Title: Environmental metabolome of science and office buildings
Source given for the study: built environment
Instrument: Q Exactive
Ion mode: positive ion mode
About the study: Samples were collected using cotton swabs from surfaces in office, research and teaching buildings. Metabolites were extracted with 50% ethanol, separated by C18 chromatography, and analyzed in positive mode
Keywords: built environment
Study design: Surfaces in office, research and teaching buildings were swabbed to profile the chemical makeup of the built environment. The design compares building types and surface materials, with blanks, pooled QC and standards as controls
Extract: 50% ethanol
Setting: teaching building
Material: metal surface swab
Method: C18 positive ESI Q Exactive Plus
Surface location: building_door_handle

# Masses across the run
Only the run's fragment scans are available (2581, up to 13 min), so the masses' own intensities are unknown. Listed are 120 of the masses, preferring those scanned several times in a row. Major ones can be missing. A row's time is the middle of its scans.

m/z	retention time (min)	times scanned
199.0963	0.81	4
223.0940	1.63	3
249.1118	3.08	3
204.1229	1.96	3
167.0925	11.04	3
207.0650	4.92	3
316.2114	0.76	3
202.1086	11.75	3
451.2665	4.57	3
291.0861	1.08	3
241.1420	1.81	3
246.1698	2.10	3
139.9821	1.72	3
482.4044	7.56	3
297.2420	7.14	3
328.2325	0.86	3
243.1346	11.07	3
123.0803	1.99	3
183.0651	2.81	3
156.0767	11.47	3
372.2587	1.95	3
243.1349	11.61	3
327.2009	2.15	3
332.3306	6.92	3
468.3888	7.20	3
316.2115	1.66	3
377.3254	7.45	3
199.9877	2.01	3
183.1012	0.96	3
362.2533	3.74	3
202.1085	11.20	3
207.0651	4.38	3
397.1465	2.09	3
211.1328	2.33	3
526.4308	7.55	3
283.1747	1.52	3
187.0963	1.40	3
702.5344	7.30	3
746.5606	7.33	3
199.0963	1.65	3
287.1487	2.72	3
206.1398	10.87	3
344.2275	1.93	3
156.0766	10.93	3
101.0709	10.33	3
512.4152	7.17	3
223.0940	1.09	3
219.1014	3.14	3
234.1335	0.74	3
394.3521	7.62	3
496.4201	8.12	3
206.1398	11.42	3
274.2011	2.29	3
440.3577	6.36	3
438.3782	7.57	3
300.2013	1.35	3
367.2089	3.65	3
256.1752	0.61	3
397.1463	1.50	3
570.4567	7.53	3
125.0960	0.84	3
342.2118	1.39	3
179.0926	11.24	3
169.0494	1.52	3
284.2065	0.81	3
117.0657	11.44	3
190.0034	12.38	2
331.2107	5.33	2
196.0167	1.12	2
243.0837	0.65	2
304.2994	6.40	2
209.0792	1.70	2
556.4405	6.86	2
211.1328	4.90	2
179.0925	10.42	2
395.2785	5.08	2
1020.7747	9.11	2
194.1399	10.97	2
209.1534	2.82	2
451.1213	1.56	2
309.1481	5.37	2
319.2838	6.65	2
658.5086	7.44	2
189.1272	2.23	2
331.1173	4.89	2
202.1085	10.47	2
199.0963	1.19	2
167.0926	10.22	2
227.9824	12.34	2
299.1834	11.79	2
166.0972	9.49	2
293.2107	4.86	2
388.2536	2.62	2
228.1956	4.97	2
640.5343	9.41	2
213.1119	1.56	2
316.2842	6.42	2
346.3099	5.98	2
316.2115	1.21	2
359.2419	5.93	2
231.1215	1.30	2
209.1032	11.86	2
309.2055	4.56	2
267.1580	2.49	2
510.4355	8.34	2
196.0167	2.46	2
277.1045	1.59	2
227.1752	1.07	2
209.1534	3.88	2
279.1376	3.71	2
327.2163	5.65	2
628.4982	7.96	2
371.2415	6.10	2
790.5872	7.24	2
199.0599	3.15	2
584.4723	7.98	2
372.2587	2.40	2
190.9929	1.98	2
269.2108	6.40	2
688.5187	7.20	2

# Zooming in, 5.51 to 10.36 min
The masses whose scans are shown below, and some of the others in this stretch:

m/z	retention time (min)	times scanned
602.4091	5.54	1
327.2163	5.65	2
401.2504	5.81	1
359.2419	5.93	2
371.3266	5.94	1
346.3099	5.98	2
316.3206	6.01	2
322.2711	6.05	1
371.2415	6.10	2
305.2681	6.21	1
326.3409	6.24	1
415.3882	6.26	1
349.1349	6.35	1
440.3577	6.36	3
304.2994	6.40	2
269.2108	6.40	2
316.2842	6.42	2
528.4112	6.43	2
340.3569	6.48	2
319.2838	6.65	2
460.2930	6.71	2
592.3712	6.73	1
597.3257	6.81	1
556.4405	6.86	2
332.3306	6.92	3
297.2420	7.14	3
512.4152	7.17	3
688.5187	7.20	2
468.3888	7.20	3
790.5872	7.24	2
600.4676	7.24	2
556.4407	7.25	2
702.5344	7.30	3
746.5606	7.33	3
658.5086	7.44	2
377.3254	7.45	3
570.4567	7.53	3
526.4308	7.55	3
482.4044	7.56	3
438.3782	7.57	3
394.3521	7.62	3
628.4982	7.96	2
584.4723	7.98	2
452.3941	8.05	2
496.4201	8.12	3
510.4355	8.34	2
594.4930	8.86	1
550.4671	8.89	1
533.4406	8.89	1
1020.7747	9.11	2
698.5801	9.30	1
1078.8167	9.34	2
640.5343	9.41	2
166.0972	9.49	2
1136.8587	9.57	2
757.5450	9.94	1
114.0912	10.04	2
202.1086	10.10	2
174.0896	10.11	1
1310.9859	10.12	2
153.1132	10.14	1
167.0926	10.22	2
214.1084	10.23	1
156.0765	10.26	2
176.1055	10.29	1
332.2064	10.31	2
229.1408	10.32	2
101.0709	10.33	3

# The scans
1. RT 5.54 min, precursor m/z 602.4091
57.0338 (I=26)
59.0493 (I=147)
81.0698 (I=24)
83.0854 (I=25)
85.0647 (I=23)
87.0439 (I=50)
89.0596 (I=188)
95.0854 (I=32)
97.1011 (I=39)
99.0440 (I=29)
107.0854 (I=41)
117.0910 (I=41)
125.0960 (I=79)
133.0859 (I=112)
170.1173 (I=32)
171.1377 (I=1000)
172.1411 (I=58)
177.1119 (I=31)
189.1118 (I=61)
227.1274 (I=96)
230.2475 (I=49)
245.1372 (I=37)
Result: Small ions: 171.1377 C10H19O2+, 133.0859 C6H13O3+, 125.0960 C8H13O+, 89.0596 C4H9O2+, 59.0493 C3H7O+. Often a marker: 89.0596 (polyethylene glycol unit); isomers are possible. Formula candidates: C28H60NO12+, score 0.31.

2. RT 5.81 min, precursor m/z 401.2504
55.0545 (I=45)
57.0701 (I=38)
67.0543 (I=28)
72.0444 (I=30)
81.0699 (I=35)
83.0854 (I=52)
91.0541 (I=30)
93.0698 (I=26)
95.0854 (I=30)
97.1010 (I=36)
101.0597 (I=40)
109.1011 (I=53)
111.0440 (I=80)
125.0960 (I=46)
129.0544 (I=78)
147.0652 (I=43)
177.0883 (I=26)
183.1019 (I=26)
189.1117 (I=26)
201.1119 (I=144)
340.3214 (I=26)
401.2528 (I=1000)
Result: Small ions: 147.0652 C6H11O4+, 129.0544 C6H9O3+, 125.0960 C8H13O+, 111.0440 C6H7O2+, 109.1011 C8H13+, 101.0597 C5H9O2+, 97.1010 C7H13+, 95.0854 C7H11+, 93.0698 C7H9+, 91.0541 C7H7+, 83.0854 C6H11+, 81.0699 C6H9+, 72.0444 C3H6NO+, 67.0543 C5H7+, 57.0701 C4H9+, 55.0545 C4H7+. Often a marker: 91.0541 (benzyl or tropylium); isomers are possible.

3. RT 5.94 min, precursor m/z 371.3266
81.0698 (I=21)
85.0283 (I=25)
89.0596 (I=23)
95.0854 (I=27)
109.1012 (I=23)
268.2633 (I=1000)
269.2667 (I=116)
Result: Ion formula C21H43N2O3+; adduct and structure open. (p = 1.00).
Peaks:
- 268.2633 C17H34NO+

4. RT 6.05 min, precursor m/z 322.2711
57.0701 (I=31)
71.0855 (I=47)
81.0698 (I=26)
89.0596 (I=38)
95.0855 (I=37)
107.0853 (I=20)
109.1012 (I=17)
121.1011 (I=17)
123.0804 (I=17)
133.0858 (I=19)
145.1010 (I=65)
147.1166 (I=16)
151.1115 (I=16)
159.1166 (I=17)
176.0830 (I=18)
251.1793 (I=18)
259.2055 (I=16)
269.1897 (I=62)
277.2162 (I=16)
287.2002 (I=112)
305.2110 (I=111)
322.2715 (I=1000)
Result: Ion formula C18H37NNaO2+; adduct and structure open. Another ion of the same compound would help confirm this.

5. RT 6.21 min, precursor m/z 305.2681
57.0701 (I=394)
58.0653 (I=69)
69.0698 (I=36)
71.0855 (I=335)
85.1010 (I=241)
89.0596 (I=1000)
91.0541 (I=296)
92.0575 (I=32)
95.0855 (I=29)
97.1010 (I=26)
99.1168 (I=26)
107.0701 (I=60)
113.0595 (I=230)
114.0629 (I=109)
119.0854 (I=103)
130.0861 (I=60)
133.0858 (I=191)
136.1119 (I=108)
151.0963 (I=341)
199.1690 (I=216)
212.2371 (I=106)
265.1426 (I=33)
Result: Tentatively 2-[2-(2-undecoxyethoxy)ethoxy]ethanol, CCCCCCCCCCCOCCOCCOCCO or a related isomer (C17H36O4, [M+H]+). (p = 0.67).
Peaks:
- 151.0963 C6H15O4+
- 119.0854 C9H11+
- 113.0595 C6H9O2+
- 107.0701 C4H11O3+
- 91.0541 C7H7+
- 85.1010 C6H13+
- 71.0855 C5H11+
- 57.0701 C4H9+

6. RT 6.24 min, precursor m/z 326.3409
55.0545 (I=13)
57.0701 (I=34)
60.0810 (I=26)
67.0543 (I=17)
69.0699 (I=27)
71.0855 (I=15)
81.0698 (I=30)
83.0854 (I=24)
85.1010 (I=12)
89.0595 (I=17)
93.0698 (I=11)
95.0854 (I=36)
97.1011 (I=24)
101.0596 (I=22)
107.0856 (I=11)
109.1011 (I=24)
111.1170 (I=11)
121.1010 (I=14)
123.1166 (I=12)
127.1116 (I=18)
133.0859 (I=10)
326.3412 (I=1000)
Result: Best ion formula, uncertain: C21H44NO+. This spectrum alone may not be enough to confirm it. (p = 0.55).
Ranked candidates for C21H43NO [M+H]+:
- 24% henicosanamide, CCCCCCCCCCCCCCCCCCCCC(N)=O
- 76% not listed
Peaks:
- 326.3412 precursor
- 127.1116 C8H15O+
- 123.1166 C9H15+
- 121.1010 C9H13+
- 111.1170 C8H15+
- 109.1011 C8H13+
- 107.0856 C8H11+
- 97.1011 C7H13+
- 95.0854 C7H11+
- 93.0698 C7H9+
- 85.1010 C6H13+
- 83.0854 C6H11+
- 81.0698 C6H9+
- 71.0855 C5H11+
- 69.0699 C5H9+
- 67.0543 C5H7+
- 60.0810 C3H10N+
- 57.0701 C4H9+
- 55.0545 C4H7+

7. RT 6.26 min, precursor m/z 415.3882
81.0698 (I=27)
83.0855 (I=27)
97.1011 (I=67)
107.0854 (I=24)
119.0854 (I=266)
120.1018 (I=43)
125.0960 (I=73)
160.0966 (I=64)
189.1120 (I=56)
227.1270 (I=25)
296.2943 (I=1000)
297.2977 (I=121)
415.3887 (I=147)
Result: Tentatively CCCCCCCCCCCCCCCC(=O)NCCC[N+](C)(C)CC(O)CO or a related isomer (C24H51N2O3, [M]+). (p = 0.66). Likely class: Fatty Acyls.
Peaks:
- 415.3887 precursor
- 296.2943 C19H38NO+
- 160.0966 C7H14NO3+
- 125.0960 C8H13O+
- 120.1018 C5H14NO2+
- 119.0854 C9H11+
- 97.1011 C7H13+

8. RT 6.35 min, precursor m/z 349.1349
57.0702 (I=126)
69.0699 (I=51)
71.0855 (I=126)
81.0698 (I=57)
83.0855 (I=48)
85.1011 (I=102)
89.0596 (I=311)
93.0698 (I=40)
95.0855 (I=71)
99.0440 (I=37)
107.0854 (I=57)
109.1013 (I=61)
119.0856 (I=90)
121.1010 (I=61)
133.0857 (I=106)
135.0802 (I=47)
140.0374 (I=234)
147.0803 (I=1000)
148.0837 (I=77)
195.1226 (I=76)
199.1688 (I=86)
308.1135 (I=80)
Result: Best ion formula, uncertain: C22H22O2P+.

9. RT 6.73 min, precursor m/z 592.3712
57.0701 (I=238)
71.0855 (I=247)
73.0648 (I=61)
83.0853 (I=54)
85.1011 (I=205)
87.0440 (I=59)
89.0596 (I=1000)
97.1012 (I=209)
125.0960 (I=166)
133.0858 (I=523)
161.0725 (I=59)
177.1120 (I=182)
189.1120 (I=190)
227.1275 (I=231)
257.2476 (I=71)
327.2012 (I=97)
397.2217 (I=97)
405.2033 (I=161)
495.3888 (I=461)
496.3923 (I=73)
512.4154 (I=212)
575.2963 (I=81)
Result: Tentatively CCCCCCCCCCCCOCCOCCOCCOCCOCCOCCOCCOS(=O)(=O)O or a related isomer (C26H54O11S, [M+NH4]+). (p = 0.53). Likely class: Organic sulfuric acids and derivatives.
Peaks:
- 495.3888 C26H55O8+ (loss of H3NO3S)
- 327.2012 C14H31O8+
- 257.2476 C16H33O2+
- 227.1275 C12H19O4+
- 189.1120 C9H17O4+
- 177.1120 C8H17O4+
- 133.0858 C6H13O3+
- 125.0960 C8H13O+
- 97.1012 C7H13+
- 89.0596 C4H9O2+
- 87.0440 C4H7O2+
- 85.1011 C6H13+
- 83.0853 C6H11+
- 73.0648 C4H9O+
- 71.0855 C5H11+
- 57.0701 C4H9+

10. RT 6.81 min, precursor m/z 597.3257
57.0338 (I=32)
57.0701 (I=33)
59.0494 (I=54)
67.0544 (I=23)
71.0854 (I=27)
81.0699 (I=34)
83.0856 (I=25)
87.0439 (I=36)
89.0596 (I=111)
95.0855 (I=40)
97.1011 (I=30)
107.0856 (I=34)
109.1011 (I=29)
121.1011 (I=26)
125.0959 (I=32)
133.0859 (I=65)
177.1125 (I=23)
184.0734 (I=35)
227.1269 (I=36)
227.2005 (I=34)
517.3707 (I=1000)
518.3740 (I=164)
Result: Comes out with scan 9, and the two masses fit one molecule, C26H54O11S, as [M+NH4]+ there and [M+Na]+ here. Without that clue: Small ions: 133.0859 C6H13O3+, 89.0596 C4H9O2+, 59.0494 C3H7O+.

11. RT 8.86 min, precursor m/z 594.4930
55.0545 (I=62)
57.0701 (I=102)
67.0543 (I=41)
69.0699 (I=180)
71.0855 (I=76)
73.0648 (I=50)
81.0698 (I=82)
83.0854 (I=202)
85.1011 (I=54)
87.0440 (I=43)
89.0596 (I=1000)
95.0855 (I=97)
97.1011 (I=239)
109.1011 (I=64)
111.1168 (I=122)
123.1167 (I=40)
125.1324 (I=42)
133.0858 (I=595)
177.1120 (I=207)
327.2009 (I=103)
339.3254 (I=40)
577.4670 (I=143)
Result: Tentatively CCCCCCCCC=CCCCCCCCCOCCOCCOCCOCCOCCOCCOCCO or a related isomer (C32H64O8, [M+NH4]+). (p = 0.60). Likely class: Organooxygen compounds.
Peaks:
- 577.4670 C32H65O8+ (loss of NH3)
- 327.2009 C14H31O8+
- 125.1324 C9H17+
- 111.1168 C8H15+
- 109.1011 C8H13+
- 97.1011 C7H13+
- 95.0855 C7H11+
- 87.0440 C4H7O2+
- 85.1011 C6H13+
- 83.0854 C6H11+
- 81.0698 C6H9+
- 73.0648 C4H9O+
- 71.0855 C5H11+
- 69.0699 C5H9+
- 67.0543 C5H7+
- 57.0701 C4H9+
- 55.0545 C4H7+

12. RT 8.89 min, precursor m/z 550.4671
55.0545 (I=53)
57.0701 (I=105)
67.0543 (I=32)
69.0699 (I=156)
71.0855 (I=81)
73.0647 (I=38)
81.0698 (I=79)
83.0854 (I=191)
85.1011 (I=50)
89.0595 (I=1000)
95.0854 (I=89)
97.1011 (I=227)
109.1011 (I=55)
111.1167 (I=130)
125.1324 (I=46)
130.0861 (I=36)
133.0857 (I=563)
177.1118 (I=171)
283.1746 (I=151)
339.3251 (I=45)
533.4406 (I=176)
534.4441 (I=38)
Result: Tentatively CCCCCCCCC=CCCCCCCCCOCCOCCOCCOCCOCCOCCO or a related isomer (C30H60O7, [M+NH4]+). (p = 0.62). Likely class: Organooxygen compounds.
Peaks:
- 533.4406 C30H61O7+ (loss of NH3)
- 283.1746 C12H27O7+
- 125.1324 C9H17+
- 111.1167 C8H15+
- 109.1011 C8H13+
- 97.1011 C7H13+
- 95.0854 C7H11+
- 85.1011 C6H13+
- 83.0854 C6H11+
- 81.0698 C6H9+
- 71.0855 C5H11+
- 69.0699 C5H9+
- 57.0701 C4H9+
- 55.0545 C4H7+

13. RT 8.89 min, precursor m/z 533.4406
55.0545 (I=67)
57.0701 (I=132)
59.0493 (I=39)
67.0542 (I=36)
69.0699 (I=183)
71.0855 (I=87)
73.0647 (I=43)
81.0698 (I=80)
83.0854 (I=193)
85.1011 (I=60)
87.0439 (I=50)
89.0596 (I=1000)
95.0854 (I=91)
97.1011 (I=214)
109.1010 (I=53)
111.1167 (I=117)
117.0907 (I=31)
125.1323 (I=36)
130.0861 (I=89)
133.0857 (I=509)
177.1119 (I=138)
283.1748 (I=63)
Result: Appears at about the same time as scan 12, and together they fit one molecule, C30H60O7, as [M+NH4]+ there and [M+H]+ here. The ion is then C30H61O7+.
Peaks:
- 283.1748 C12H27O7+
- 111.1167 C8H15+
- 109.1010 C8H13+
- 97.1011 C7H13+
- 95.0854 C7H11+
- 87.0439 C4H7O2+
- 85.1011 C6H13+
- 83.0854 C6H11+
- 81.0698 C6H9+
- 73.0647 C4H9O+
- 71.0855 C5H11+
- 69.0699 C5H9+
- 57.0701 C4H9+
- 55.0545 C4H7+

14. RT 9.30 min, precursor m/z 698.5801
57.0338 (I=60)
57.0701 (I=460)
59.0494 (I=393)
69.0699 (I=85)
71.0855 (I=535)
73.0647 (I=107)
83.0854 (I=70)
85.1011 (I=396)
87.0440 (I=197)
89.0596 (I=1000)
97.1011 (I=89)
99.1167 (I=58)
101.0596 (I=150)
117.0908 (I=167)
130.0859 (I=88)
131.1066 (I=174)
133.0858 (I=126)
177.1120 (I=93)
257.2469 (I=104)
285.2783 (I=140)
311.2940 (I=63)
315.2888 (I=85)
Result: Tentatively CCCCCCCCCCCCCCOCC(C)OCC(C)OCC(C)OCC(C)OCC(C)OCCOCCOCCOCCO or a related isomer (C37H76O10, [M+NH4]+). (p = 0.52). Likely class: Organooxygen compounds.
Peaks:
- 315.2888 C19H39O3+
- 311.2940 C20H39O2+
- 285.2783 C18H37O2+
- 257.2469 C16H33O2+
- 131.1066 C7H15O2+
- 117.0908 C6H13O2+
- 101.0596 C5H9O2+
- 99.1167 C7H15+
- 97.1011 C7H13+
- 87.0440 C4H7O2+
- 85.1011 C6H13+
- 83.0854 C6H11+
- 73.0647 C4H9O+
- 71.0855 C5H11+
- 69.0699 C5H9+
- 59.0494 C3H7O+
- 57.0701 C4H9+
- 57.0338 C3H5O+

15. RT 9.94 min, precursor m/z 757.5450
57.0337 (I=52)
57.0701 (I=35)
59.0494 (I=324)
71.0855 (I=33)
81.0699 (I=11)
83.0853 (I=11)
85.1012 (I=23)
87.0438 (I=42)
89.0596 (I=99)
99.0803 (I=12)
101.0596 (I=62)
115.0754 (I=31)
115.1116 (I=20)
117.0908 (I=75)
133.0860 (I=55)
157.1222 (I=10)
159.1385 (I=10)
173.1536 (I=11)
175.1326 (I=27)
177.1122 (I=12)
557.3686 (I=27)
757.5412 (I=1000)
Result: Formula candidates: C42H77O11+, score 0.73. The first would be C42H76O11 as [M+H]+. Under C42H77O11+: peaks explained: 557.3686 C30H53O9+, 175.1326 C9H19O3+, 117.0908 C6H13O2+, 115.1116 C7H15O+, 115.0754 C6H11O2+, 101.0596 C5H9O2+, 87.0438 C4H7O2+, 85.1012 C6H13+, 71.0855 C5H11+, 59.0494 C3H7O+, 57.0701 C4H9+, 57.0337 C3H5O+.

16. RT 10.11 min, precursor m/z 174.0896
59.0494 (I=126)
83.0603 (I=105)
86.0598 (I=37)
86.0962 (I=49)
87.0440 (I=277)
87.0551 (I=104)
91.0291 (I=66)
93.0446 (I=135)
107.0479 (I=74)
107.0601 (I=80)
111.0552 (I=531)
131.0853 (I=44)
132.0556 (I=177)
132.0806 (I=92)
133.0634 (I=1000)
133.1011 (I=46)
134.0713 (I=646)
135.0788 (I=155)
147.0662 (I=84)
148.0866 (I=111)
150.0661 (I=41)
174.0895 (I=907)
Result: Small ions: 147.0662 C7H7N4+, 134.0713 C7H8N3+, 132.0806 C9H10N+, 132.0556 C7H6N3+, 107.0601 C6H7N2+, 59.0494 C3H7O+.

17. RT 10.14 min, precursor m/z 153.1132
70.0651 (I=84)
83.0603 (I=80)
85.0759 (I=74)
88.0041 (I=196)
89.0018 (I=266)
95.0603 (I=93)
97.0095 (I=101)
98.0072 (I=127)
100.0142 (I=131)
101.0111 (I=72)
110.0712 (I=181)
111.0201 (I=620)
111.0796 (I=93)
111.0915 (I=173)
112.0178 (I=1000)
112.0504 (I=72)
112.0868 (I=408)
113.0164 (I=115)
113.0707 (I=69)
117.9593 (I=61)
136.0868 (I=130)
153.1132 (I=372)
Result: Ion formula C7H13N4+; adduct and structure open. A better scan would help confirm this. Much of the strong signal is not assigned to this ion.

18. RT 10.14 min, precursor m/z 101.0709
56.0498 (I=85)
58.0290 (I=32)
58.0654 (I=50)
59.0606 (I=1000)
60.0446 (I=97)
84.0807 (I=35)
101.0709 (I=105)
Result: Ion C4H9N2O+, likely [M+H]+ of C4H8N2O; structure open. (p = 0.80).
Peaks:
- 101.0709 precursor
- 60.0446 C2H6NO+ (loss of C2H3N)
- 59.0606 C2H7N2+ (loss of C2H2O)
- 58.0654 C3H8N+ (loss of HNCO)
- 56.0498 C3H6N+ (loss of CH3NO)

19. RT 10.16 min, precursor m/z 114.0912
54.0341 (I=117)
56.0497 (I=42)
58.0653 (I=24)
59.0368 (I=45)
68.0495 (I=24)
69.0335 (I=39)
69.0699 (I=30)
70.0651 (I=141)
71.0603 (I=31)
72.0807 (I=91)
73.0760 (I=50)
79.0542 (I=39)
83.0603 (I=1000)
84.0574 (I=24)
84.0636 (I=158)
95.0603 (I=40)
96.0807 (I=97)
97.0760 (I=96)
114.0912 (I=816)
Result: Ion formula C6H12NO+; adduct and structure open.

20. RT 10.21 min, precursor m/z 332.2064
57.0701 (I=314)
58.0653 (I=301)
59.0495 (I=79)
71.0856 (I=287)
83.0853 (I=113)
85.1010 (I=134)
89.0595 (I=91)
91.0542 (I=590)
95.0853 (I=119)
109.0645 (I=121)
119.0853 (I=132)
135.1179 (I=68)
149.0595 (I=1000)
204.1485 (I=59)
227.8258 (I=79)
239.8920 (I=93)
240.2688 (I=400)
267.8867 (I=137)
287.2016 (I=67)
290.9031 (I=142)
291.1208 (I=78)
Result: Best ion formula, uncertain: C16H30NO6+. This spectrum alone may not be enough to confirm it. (p = 0.77).
Peaks:
- 149.0595 C9H9O2+
- 119.0853 C9H11+
- 109.0645 C7H9O+
- 95.0853 C7H11+
- 91.0542 C7H7+
- 89.0595 C4H9O2+
- 85.1010 C6H13+
- 83.0853 C6H11+
- 71.0856 C5H11+
- 59.0495 C3H7O+
- 58.0653 C3H8N+
- 57.0701 C4H9+

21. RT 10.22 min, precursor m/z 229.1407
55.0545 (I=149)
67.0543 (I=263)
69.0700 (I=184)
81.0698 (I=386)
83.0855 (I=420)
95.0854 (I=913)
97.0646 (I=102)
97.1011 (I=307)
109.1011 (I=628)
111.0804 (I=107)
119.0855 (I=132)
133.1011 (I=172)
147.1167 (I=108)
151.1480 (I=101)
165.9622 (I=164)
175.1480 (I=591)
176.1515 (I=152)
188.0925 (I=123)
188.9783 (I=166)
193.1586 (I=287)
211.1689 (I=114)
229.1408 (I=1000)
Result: Unknown.

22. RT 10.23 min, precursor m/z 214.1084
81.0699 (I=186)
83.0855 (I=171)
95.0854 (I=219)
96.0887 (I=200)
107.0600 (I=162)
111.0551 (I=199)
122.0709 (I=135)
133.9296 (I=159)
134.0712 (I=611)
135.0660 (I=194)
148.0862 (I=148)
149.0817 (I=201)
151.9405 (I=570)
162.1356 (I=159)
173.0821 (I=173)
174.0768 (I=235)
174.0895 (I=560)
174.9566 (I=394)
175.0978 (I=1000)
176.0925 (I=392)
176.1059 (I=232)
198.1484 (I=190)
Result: Best ion formula, uncertain: C11H12N5+. Another ion of the same compound would help confirm this. (p = 0.83).
Peaks:
- 176.0925 C8H10N5+ (loss of C3H2)
- 175.0978 C9H11N4+ (loss of C2HN)
- 174.0895 C9H10N4+•
- 174.0768 C8H8N5+ (loss of C3H4)
- 173.0821 C9H9N4+ (loss of C2H3N)
- 149.0817 C7H9N4+ (loss of C4H3N)
- 148.0862 C8H10N3+ (loss of C3H2N2)
- 135.0660 C6H7N4+ (loss of C5H5N)
- 134.0712 C7H8N3+ (loss of C4H4N2)
- 122.0709 C6H8N3+ (loss of C5H4N2)
- 107.0600 C6H7N2+
- 81.0699 C6H9+

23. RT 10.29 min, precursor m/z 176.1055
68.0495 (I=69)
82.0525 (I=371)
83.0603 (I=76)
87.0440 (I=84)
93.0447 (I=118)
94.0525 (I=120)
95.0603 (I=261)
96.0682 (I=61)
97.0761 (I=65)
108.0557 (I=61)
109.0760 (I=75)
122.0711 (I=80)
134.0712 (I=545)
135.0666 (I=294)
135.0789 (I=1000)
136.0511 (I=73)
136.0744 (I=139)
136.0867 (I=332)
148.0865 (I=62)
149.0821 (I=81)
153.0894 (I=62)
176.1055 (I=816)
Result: Small ions: 149.0821 C7H9N4+, 148.0865 C8H10N3+, 136.0867 C7H10N3+, 135.0666 C6H7N4+, 134.0712 C7H8N3+, 122.0711 C6H8N3+, 109.0760 C6H9N2+, 108.0557 C5H6N3+, 68.0495 C4H6N+.

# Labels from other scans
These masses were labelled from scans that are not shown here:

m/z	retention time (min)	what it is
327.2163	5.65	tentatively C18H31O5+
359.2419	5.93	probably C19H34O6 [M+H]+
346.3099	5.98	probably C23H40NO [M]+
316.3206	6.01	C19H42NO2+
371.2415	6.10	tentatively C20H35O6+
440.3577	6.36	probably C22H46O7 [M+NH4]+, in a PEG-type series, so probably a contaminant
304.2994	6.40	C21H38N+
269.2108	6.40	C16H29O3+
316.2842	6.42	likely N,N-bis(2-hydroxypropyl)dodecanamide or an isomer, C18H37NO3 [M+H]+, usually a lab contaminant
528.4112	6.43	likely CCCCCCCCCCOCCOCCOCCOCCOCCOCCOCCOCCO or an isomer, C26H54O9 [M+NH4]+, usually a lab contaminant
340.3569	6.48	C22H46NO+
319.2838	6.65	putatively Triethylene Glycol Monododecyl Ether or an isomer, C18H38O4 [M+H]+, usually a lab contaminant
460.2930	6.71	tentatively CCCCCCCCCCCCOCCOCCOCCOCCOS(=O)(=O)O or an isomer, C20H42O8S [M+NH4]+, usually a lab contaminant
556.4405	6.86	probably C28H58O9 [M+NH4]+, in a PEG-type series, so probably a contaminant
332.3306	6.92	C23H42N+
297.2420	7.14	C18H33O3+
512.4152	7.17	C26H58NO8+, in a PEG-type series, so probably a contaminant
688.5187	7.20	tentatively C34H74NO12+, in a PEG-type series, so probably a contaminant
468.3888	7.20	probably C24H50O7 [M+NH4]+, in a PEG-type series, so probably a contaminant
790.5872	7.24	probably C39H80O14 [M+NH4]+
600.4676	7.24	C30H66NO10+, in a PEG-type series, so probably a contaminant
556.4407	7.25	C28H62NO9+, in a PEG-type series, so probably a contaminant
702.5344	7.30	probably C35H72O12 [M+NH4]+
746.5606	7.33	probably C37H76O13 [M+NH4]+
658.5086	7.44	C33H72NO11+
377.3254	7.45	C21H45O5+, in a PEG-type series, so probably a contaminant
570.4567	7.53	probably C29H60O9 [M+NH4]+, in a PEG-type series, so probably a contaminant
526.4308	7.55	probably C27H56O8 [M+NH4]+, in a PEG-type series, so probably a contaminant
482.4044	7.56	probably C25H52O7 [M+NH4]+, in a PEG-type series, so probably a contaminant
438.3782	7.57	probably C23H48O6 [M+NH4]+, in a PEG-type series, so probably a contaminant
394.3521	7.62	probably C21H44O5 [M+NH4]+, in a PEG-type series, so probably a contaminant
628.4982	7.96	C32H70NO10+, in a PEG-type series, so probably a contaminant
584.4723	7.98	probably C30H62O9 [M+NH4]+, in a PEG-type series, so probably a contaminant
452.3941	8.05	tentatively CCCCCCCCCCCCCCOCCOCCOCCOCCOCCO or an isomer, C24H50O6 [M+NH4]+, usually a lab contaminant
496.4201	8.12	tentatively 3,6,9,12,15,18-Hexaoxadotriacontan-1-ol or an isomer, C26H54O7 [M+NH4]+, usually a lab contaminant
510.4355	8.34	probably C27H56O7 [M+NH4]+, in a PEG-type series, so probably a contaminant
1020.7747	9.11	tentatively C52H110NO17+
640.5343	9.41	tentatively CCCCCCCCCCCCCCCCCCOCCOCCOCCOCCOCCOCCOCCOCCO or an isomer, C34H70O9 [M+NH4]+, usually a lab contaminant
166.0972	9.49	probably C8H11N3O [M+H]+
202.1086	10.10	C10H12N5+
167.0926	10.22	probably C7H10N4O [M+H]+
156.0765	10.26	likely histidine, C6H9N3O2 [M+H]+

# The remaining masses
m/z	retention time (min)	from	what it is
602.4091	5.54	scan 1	unlabelled
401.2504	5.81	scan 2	unlabelled
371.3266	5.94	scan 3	C21H43N2O3+
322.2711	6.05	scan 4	probably C18H37NNaO2+
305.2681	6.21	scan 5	tentatively 2-[2-(2-undecoxyethoxy)ethoxy]ethanol or an isomer, C17H36O4 [M+H]+, usually a lab contaminant
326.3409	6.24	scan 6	tentatively C21H44NO+
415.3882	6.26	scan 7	tentatively CCCCCCCCCCCCCCCC(=O)NCCC[N+](C)(C)CC(O)CO or an isomer, C24H51N2O3 [M]+, usually a lab contaminant
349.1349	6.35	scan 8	tentatively C22H22O2P+
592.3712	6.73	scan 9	tentatively CCCCCCCCCCCCOCCOCCOCCOCCOCCOCCOCCOS(=O)(=O)O or an isomer, C26H54O11S [M+NH4]+, usually a lab contaminant
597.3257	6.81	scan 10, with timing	probably [M+Na]+ of the molecule that gives 592.3712 (tentatively CCCCCCCCCCCCOCCOCCOCCOCCOCCOCCOCCOS(=O)(=O)O or an isomer), usually a lab contaminant
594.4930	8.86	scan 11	tentatively CCCCCCCCC=CCCCCCCCCOCCOCCOCCOCCOCCOCCOCCO or an isomer, C32H64O8 [M+NH4]+, usually a lab contaminant
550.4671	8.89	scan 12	tentatively CCCCCCCCC=CCCCCCCCCOCCOCCOCCOCCOCCOCCO or an isomer, C30H60O7 [M+NH4]+, usually a lab contaminant
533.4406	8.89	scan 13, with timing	probably [M+H]+ of the molecule that gives 550.4671 (tentatively CCCCCCCCC=CCCCCCCCCOCCOCCOCCOCCOCCOCCO or an isomer), usually a lab contaminant
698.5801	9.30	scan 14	tentatively CCCCCCCCCCCCCCOCC(C)OCC(C)OCC(C)OCC(C)OCC(C)OCCOCCOCCOCCO or an isomer, C37H76O10 [M+NH4]+, usually a lab contaminant
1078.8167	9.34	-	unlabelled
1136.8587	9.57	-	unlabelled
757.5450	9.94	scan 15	unlabelled
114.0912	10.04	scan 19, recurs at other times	probably C6H12NO+ (perhaps background, or a peak's tail)
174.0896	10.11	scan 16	unlabelled
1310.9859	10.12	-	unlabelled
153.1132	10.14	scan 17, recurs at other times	probably C7H13N4+ (the spectrum may be mixed) (perhaps background, or a peak's tail)
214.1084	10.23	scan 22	tentatively C11H12N5+
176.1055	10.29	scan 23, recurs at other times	unlabelled (perhaps background, or a peak's tail)
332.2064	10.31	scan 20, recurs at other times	tentatively C16H30NO6+ (perhaps background, or a peak's tail)
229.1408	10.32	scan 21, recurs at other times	unlabelled (perhaps background, or a peak's tail)
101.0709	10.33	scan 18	probably C4H8N2O [M+H]+

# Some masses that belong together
- At 6.73 min, 2 masses probably come from one molecule, tentatively CCCCCCCCCCCCOCCOCCOCCOCCOCCOCCOCCOS(=O)(=O)O or an isomer (C26H54O11S), usually a lab contaminant: 592.3712 [M+NH4]+ and 597.3257 [M+Na]+.
- At 8.89 min, 2 masses probably come from one molecule, tentatively CCCCCCCCC=CCCCCCCCCOCCOCCOCCOCCOCCOCCO or an isomer (C30H60O7), usually a lab contaminant: 550.4671 [M+NH4]+ and 533.4406 [M+H]+.